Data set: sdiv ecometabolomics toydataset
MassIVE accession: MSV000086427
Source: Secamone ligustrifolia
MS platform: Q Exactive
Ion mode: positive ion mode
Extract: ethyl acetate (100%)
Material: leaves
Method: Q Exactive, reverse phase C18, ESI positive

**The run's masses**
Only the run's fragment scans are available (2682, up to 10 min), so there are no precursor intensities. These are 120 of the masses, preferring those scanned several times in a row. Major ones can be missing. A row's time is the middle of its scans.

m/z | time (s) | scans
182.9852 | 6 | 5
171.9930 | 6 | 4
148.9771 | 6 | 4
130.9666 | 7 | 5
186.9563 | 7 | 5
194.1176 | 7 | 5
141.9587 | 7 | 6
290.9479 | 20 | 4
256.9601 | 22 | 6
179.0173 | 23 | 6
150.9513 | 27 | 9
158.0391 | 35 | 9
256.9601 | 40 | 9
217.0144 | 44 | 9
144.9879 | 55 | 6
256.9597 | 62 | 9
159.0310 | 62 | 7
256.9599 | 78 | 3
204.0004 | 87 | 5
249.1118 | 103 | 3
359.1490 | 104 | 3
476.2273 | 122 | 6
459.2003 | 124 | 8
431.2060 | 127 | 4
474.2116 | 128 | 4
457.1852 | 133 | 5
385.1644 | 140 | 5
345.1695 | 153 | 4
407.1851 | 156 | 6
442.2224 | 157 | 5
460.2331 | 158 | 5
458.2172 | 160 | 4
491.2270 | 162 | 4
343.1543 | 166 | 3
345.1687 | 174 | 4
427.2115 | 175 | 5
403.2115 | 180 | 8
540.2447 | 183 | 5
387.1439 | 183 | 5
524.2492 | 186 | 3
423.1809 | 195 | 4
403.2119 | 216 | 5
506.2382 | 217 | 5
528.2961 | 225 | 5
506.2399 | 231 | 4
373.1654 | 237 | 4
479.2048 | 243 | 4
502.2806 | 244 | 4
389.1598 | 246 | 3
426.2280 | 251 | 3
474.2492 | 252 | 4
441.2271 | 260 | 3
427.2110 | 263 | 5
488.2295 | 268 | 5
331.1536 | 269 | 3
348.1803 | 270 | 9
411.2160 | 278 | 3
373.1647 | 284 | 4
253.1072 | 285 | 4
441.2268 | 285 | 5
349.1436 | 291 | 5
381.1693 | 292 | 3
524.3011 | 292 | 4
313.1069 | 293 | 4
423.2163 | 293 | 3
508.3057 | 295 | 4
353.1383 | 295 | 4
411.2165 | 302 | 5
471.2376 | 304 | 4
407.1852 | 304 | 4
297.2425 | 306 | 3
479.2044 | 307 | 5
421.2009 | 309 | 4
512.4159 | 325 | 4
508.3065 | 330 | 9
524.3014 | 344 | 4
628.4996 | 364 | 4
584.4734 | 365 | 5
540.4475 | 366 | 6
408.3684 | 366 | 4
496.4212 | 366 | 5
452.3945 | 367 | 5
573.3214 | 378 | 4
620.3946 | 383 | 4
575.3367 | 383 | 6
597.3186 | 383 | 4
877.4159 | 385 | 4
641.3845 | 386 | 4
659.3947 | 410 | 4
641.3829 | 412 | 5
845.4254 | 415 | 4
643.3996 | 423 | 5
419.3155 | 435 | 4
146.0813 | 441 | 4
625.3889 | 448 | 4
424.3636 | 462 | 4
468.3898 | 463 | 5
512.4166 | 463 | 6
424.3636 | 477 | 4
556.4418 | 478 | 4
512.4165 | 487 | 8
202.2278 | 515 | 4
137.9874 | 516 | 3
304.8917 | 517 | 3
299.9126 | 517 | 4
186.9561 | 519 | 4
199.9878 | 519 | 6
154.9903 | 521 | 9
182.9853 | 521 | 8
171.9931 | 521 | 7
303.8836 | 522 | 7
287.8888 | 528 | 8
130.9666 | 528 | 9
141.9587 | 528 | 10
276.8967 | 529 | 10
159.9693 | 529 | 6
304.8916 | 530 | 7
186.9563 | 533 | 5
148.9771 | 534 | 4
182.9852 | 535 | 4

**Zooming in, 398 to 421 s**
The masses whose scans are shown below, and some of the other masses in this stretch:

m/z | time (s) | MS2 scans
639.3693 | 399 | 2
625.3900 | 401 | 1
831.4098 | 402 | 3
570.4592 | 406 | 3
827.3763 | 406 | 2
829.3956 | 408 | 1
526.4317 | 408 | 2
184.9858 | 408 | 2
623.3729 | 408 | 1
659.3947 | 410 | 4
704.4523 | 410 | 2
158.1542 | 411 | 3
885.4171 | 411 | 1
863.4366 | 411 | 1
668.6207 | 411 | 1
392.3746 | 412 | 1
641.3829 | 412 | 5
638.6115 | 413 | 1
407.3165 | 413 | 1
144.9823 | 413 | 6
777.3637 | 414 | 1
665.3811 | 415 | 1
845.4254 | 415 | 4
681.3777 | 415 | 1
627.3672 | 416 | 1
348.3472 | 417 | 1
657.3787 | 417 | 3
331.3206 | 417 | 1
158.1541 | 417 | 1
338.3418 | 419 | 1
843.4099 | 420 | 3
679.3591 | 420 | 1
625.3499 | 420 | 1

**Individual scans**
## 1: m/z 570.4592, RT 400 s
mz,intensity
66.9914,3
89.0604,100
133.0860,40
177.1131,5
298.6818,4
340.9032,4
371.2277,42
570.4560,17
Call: C29H64NO9+; most likely C29H60O9 as [M+NH4]+. No structure assigned. Class: Organooxygen compounds.
Structure candidates for C29H60O9 [M+NH4]+, most likely first:
  CCCCCCCCCCCC(C)OCCOCCOCCOCCOCCOCCOCCOCCO: 26%
  CCCCCCCCCCCCCOCCOCCOCCOCCOCCOCCOCCOCCO: 14%
  CCCCCCCCCCC(CC)OCCOCCOCCOCCOCCOCCOCCOCCO (in silico): 4%
  CCCCCCC(CCCCCC)OCCOCCOCCOCCOCCOCCOCCOCCO (in silico): 3%
  other: 53%
Fragment ions:
  570.4560: precursor
  371.2277: C16H35O9+
  177.1131: C8H17O4+
  133.0860: C6H13O3+
  89.0604: C4H9O2+

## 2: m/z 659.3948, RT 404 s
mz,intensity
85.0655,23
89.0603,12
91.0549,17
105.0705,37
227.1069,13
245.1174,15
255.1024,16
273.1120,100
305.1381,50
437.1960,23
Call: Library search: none. Tentative formulas, best first: C33H59N2O9S+, score 0.16. By mass alone: 105.0705 C8H9+, 91.0549 C7H7+, 89.0603 C4H9O2+, 85.0655 C5H9O+. Often a marker: 91.0549 (benzyl or tropylium); isomers are possible.

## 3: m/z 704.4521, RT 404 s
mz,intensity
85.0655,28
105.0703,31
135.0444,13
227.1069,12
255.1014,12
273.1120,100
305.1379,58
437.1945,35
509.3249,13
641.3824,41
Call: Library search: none. No confident formula. By mass alone: 105.0703 C8H9+, 85.0655 C5H9O+.

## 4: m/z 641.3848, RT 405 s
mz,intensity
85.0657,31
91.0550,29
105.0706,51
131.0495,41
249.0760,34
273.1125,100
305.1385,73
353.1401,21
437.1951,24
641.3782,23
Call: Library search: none. Tentative formulas, best first: C41H53O6+, score 0.35. By mass alone: 105.0706 C8H9+, 91.0550 C7H7+, 85.0657 C5H9O+. Often a marker: 91.0550 (benzyl or tropylium); isomers are possible.

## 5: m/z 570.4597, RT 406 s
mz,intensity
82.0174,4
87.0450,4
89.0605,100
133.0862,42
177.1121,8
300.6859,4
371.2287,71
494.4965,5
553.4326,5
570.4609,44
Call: C29H64NO9+; most likely C29H60O9 as [M+NH4]+. No structure assigned. Class: Organooxygen compounds.
Structure candidates for C29H60O9 [M+NH4]+, most likely first:
  CCCCCCCCCCCC(C)OCCOCCOCCOCCOCCOCCOCCOCCO: 26%
  CCCCCCCCCCCCCOCCOCCOCCOCCOCCOCCOCCOCCO: 14%
  CCCCCCCCCCC(CC)OCCOCCOCCOCCOCCOCCOCCOCCO (in silico): 4%
  CCCCCCC(CCCCCC)OCCOCCOCCOCCOCCOCCOCCOCCO (in silico): 3%
  other: 53%
Fragment ions:
  570.4609: precursor
  553.4326: C29H61O9+
  371.2287: C16H35O9+
  177.1121: C8H17O4+
  133.0862: C6H13O3+
  89.0605: C4H9O2+
  87.0450: C4H7O2+

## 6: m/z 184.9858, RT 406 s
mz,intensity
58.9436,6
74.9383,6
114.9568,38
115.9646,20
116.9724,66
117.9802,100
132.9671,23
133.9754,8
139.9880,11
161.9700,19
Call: Likely inorganic or metal-containing ion.

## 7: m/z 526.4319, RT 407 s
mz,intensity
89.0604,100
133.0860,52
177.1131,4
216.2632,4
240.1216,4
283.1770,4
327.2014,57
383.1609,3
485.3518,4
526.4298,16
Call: C27H60NO8+; most likely C27H56O8 as [M+NH4]+. No structure assigned. Class: Organooxygen compounds.
Structure candidates for C27H56O8 [M+NH4]+, most likely first:
  CCCCCCCCCCCCCOCCOCCOCCOCCOCCOCCOCCO: 19%
  CCCCCCCCCCCC(C)OCCOCCOCCOCCOCCOCCOCCO (in silico): 10%
  other: 71%
Fragment ions:
  526.4298: precursor
  327.2014: C14H31O8+
  283.1770: C12H27O7+

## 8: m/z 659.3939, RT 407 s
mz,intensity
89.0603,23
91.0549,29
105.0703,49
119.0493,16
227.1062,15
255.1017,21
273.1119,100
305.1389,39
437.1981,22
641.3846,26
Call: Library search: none. Tentative formulas, best first: C33H59N2O9S+, score 0.25. Precursor loses H2O to 641.3846. By mass alone: 105.0703 C8H9+, 91.0549 C7H7+, 89.0603 C4H9O2+. Often a marker: 91.0549 (benzyl or tropylium), 89.0603 (polyethylene glycol unit); isomers are possible.

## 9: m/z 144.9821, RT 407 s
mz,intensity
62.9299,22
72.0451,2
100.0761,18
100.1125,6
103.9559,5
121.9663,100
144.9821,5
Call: Likely inorganic or metal-containing ion. This scan alone may not settle the call.

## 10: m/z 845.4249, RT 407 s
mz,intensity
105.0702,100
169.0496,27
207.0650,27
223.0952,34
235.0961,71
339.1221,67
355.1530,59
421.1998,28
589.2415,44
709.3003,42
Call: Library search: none. No confident formula. By mass alone: 105.0702 C8H9+.

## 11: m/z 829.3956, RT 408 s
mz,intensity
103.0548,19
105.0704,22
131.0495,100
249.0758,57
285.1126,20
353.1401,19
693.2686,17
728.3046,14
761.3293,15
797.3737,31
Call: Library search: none. No confident formula. Precursor loses CH4O to 797.3737. By mass alone: 105.0704 C8H9+, 103.0548 C8H7+.

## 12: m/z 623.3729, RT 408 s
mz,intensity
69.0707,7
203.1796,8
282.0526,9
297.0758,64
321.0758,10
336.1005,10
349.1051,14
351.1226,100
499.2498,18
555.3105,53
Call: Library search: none. Tentative formulas, best first: C33H55N2O7S+, score 0.29. By mass alone: 69.0707 C5H9+.

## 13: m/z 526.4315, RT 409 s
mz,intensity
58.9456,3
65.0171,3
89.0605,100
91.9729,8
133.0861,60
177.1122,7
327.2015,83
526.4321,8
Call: C27H60NO8+; most likely C27H56O8 as [M+NH4]+. No structure assigned. Class: Organooxygen compounds.
Structure candidates for C27H56O8 [M+NH4]+, most likely first:
  CCCCCCCCCCCCCOCCOCCOCCOCCOCCOCCOCCO: 19%
  CCCCCCCCCCCC(C)OCCOCCOCCOCCOCCOCCOCCO (in silico): 10%
  other: 71%
Fragment ions:
  526.4321: precursor
  327.2015: C14H31O8+

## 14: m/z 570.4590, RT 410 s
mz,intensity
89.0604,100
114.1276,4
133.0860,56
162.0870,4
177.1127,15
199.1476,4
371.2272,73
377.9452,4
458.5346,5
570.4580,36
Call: C29H64NO9+; most likely C29H60O9 as [M+NH4]+. No structure assigned. Class: Organooxygen compounds.
Structure candidates for C29H60O9 [M+NH4]+, most likely first:
  CCCCCCCCCCCC(C)OCCOCCOCCOCCOCCOCCOCCOCCO: 26%
  CCCCCCCCCCCCCOCCOCCOCCOCCOCCOCCOCCOCCO: 14%
  CCCCCCCCCCC(CC)OCCOCCOCCOCCOCCOCCOCCOCCO (in silico): 4%
  CCCCCCC(CCCCCC)OCCOCCOCCOCCOCCOCCOCCOCCO (in silico): 3%
  other: 53%
Fragment ions:
  570.4580: precursor
  177.1127: C8H17O4+
  133.0860: C6H13O3+
  89.0604: C4H9O2+

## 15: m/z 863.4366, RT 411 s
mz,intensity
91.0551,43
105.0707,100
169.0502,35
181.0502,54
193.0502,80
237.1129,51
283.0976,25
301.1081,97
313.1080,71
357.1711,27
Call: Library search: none. No confident formula. By mass alone: 105.0707 C8H9+, 91.0551 C7H7+. Often a marker: 91.0551 (benzyl or tropylium); isomers are possible.

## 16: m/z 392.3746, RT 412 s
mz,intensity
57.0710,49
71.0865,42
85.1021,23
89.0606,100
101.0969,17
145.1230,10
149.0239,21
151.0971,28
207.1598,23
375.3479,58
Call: Tentatively 1-[2-[2-(2-butoxyethoxy)ethoxy]ethoxy]dodecane, CCCCCCCCCCCCOCCOCCOCCOCCCC or a related isomer (C22H46O4, [M+NH4]+). Class: Organooxygen compounds.
Fragment ions:
  375.3479: C22H47O4+
  207.1598: C10H23O4+
  151.0971: C6H15O4+
  145.1230: C8H17O2+
  101.0969: C6H13O+
  85.1021: C6H13+
  71.0865: C5H11+
  57.0710: C4H9+

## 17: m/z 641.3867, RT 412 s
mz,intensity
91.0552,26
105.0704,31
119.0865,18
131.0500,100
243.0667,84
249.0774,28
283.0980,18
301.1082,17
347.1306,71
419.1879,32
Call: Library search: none. No confident formula. By mass alone: 119.0865 C9H11+, 105.0704 C8H9+, 91.0552 C7H7+. Often a marker: 91.0552 (benzyl or tropylium); isomers are possible.

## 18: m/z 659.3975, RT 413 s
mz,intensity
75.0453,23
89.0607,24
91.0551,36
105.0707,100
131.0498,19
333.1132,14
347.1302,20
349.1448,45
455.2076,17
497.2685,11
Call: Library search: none. No confident formula. By mass alone: 105.0707 C8H9+, 91.0551 C7H7+, 89.0607 C4H9O2+. Often a marker: 91.0551 (benzyl or tropylium), 89.0607 (polyethylene glycol unit); isomers are possible.

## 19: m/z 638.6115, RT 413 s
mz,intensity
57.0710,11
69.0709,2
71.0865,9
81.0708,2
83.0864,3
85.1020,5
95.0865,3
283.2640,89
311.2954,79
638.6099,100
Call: Composition C40H80NO4+; not identified further.
Fragment ions:
  638.6099: precursor
  311.2954: C20H39O2+
  283.2640: C18H35O2+
  85.1020: C6H13+
  71.0865: C5H11+
  57.0710: C4H9+

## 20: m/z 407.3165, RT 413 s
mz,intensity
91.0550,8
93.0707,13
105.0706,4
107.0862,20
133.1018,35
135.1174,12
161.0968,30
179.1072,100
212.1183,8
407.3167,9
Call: C25H43O4+; most likely C25H42O4 as [M+H]+. No structure assigned.
Structure candidates for C25H42O4 [M+H]+, most likely first:
  CCCCCCCCCCCCCC(=O)OC1CC(C)(C)C2=CC(=O)OC2(C)C1 (in silico): 21%
  other: 79%
Fragment ions:
  407.3167: precursor
  179.1072: C11H15O2+
  161.0968: C11H13O+
  135.1174: C10H15+
  133.1018: C10H13+
  107.0862: C8H11+
  93.0707: C7H9+
  91.0550: C7H7+

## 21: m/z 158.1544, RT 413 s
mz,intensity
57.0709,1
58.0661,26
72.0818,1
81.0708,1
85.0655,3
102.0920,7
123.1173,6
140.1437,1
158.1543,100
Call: [M+H]+ of C9H19NO, probably 2,2,6,6-Tetramethyl-4-piperidinol, CC1(C)CC(O)CC(C)(C)N1.
Structure candidates for C9H19NO [M+H]+, most likely first:
  2,2,6,6-Tetramethyl-4-piperidinol, CC1(C)CC(O)CC(C)(C)N1: 77%
  other: 23%
Fragment ions:
  158.1543: precursor
  123.1173: C9H15+
  102.0920: C5H12NO+
  85.0655: C5H9O+
  81.0708: C6H9+
  58.0661: C3H8N+

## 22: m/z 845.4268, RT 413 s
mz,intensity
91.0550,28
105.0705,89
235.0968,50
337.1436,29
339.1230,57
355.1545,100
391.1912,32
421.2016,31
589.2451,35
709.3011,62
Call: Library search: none. No confident formula. By mass alone: 105.0705 C8H9+, 91.0550 C7H7+. Often a marker: 91.0550 (benzyl or tropylium); isomers are possible.

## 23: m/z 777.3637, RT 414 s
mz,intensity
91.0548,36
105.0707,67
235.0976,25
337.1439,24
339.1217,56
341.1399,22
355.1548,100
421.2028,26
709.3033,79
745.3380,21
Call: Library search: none. No confident formula. Precursor loses C5H8 to 709.3033. By mass alone: 105.0707 C8H9+, 91.0548 C7H7+. Often a marker: 91.0548 (benzyl or tropylium); isomers are possible.

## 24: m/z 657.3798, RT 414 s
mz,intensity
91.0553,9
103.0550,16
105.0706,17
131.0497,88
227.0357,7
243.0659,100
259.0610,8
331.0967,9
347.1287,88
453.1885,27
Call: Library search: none. No confident formula. By mass alone: 105.0706 C8H9+, 103.0550 C8H7+.

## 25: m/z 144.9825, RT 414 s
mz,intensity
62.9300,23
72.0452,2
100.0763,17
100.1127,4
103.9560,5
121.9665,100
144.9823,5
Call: Likely inorganic or metal-containing ion. This scan alone may not settle the call.

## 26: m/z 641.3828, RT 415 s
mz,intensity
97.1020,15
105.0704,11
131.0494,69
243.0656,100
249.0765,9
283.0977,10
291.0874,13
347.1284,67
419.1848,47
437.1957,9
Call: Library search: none. Tentative formulas, best first: C34H58O9P+, score 0.10. By mass alone: 105.0704 C8H9+, 97.1020 C7H13+.

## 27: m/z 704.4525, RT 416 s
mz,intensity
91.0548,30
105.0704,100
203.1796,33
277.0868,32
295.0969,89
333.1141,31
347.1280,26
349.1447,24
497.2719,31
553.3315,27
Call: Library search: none. No confident formula. By mass alone: 105.0704 C8H9+, 91.0548 C7H7+. Often a marker: 91.0548 (benzyl or tropylium); isomers are possible.

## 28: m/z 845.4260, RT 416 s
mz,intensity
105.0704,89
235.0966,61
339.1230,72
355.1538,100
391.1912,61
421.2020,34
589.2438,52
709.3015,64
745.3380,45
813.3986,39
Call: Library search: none. No confident formula. By mass alone: 105.0704 C8H9+.

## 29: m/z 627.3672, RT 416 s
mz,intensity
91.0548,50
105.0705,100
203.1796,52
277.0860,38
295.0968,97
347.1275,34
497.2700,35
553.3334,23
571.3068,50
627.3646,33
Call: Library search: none. No confident formula. Precursor loses C4H8 to 571.3068. By mass alone: 105.0705 C8H9+, 91.0548 C7H7+. Often a marker: 91.0548 (benzyl or tropylium); isomers are possible.

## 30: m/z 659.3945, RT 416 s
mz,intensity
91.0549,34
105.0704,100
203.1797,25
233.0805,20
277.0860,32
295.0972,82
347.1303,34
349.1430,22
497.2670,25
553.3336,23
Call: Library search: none. No confident formula. By mass alone: 105.0704 C8H9+, 91.0549 C7H7+. Often a marker: 91.0549 (benzyl or tropylium); isomers are possible.

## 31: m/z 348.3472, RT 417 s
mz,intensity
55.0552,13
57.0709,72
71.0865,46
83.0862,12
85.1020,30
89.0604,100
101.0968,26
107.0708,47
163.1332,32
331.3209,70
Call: C20H46NO3+; most likely C20H42O3 as [M+NH4]+. No structure assigned. Class: Organooxygen compounds.
Structure candidates for C20H42O3 [M+NH4]+, most likely first:
  1-[2-(2-butoxyethoxy)ethoxy]dodecane, CCCCCCCCCCCCOCCOCCOCCCC: 44%
  other: 56%
Fragment ions:
  331.3209: C20H43O3+
  163.1332: C8H19O3+
  107.0708: C4H11O3+
  101.0968: C6H13O+
  85.1020: C6H13+
  83.0862: C6H11+
  71.0865: C5H11+
  57.0709: C4H9+
  55.0552: C4H7+

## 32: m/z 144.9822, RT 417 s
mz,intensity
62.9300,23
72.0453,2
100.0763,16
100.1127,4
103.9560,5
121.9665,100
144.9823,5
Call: Likely inorganic or metal-containing ion. This scan alone may not settle the call.

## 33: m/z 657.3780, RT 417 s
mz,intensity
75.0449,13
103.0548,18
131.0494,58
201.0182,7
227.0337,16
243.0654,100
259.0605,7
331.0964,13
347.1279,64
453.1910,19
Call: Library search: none. No confident formula. By mass alone: 103.0548 C8H7+, 75.0449 C3H7O2+.

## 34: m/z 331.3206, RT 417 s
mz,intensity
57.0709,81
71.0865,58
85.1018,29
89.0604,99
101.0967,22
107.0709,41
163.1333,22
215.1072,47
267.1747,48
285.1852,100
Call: Comes out with scan 31, and together they fit one molecule, C20H42O3, as [M+NH4]+ there and [M+H]+ here. That would make the ion C20H43O3+.
Structure candidates for C20H42O3 [M+H]+, most likely first:
  1-[2-(2-butoxyethoxy)ethoxy]dodecane, CCCCCCCCCCCCOCCOCCOCCCC: 49%
  2-(2-hexadecoxyethoxy)ethanol, CCCCCCCCCCCCCCCCOCCOCCO: 9%
  other: 42%
Fragment ions:
  163.1333: C8H19O3+
  107.0709: C4H11O3+
  101.0967: C6H13O+
  85.1018: C6H13+
  71.0865: C5H11+
  57.0709: C4H9+

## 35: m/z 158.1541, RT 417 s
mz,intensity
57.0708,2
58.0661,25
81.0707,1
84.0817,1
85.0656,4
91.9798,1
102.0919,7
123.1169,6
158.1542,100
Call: [M+H]+ of C9H19NO, probably 2,2,6,6-Tetramethyl-4-piperidinol, CC1(C)CC(O)CC(C)(C)N1.
Structure candidates for C9H19NO [M+H]+, most likely first:
  2,2,6,6-Tetramethyl-4-piperidinol, CC1(C)CC(O)CC(C)(C)N1: 77%
  other: 23%
Fragment ions:
  158.1542: precursor
  123.1169: C9H15+
  102.0919: C5H12NO+
  85.0656: C5H9O+
  58.0661: C3H8N+
  57.0708: C4H9+

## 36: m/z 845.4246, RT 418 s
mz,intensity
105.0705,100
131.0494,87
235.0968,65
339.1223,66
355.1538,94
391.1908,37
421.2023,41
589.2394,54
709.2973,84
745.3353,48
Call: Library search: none. No confident formula. By mass alone: 105.0705 C8H9+.

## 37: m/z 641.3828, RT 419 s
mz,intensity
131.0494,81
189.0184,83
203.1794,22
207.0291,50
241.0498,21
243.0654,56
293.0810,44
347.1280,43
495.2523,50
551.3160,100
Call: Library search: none. Tentative formulas, best first: C34H58O9P+, score 0.32.

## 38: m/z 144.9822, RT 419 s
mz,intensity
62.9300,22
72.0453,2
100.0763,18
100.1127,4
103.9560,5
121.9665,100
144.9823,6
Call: Likely inorganic or metal-containing ion. This scan alone may not settle the call.

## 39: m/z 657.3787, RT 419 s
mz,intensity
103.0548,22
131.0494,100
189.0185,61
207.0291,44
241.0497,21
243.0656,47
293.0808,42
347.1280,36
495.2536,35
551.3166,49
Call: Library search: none. Tentative formulas, best first: C41H53O7+, score 0.49. By mass alone: 103.0548 C8H7+.

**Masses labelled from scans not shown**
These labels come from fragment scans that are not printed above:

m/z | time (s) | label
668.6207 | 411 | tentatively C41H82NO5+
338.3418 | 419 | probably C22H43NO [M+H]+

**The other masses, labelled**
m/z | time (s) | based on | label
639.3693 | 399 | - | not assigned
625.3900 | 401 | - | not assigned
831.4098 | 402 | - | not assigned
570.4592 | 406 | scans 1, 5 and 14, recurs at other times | probably C29H60O9 [M+NH4]+ (perhaps background, or a peak's tail)
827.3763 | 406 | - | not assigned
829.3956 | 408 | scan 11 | not assigned
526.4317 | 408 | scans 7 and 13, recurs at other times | probably C27H56O8 [M+NH4]+ (perhaps background, or a peak's tail)
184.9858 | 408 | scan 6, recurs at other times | probably an inorganic or metal-containing ion (perhaps background, or a peak's tail)
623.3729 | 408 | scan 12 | not assigned
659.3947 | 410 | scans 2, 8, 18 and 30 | not assigned
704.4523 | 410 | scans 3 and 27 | not assigned
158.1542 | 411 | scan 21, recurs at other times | likely 2,2,6,6-Tetramethyl-4-piperidinol, C9H19NO [M+H]+, usually a lab contaminant (perhaps background, or a peak's tail)
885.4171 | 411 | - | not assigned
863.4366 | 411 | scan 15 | not assigned
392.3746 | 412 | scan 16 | tentatively 1-[2-[2-(2-butoxyethoxy)ethoxy]ethoxy]dodecane or an isomer, C22H46O4 [M+NH4]+, usually a lab contaminant
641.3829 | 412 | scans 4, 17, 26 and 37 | not assigned
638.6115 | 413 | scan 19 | C40H80NO4+
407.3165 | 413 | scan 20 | probably C25H42O4 [M+H]+
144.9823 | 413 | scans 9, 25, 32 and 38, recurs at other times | probably an inorganic or metal-containing ion (perhaps background, or a peak's tail)
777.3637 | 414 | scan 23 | not assigned
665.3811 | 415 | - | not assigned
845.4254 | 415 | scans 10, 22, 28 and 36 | not assigned
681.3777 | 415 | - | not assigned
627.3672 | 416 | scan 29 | not assigned
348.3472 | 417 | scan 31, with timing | probably [M+NH4]+ of the molecule that gives 331.3206 (C20H42O3)
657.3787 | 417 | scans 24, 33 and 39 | not assigned
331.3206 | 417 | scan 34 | probably C20H42O3 [M+H]+
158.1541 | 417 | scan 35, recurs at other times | likely 2,2,6,6-Tetramethyl-4-piperidinol, C9H19NO [M+H]+, usually a lab contaminant (perhaps background, or a peak's tail)
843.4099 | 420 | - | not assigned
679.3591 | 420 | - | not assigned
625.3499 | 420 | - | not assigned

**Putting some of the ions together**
- At 417 s, 2 masses probably come from one molecule, C20H42O3: 331.3206 [M+H]+ and 348.3472 [M+NH4]+.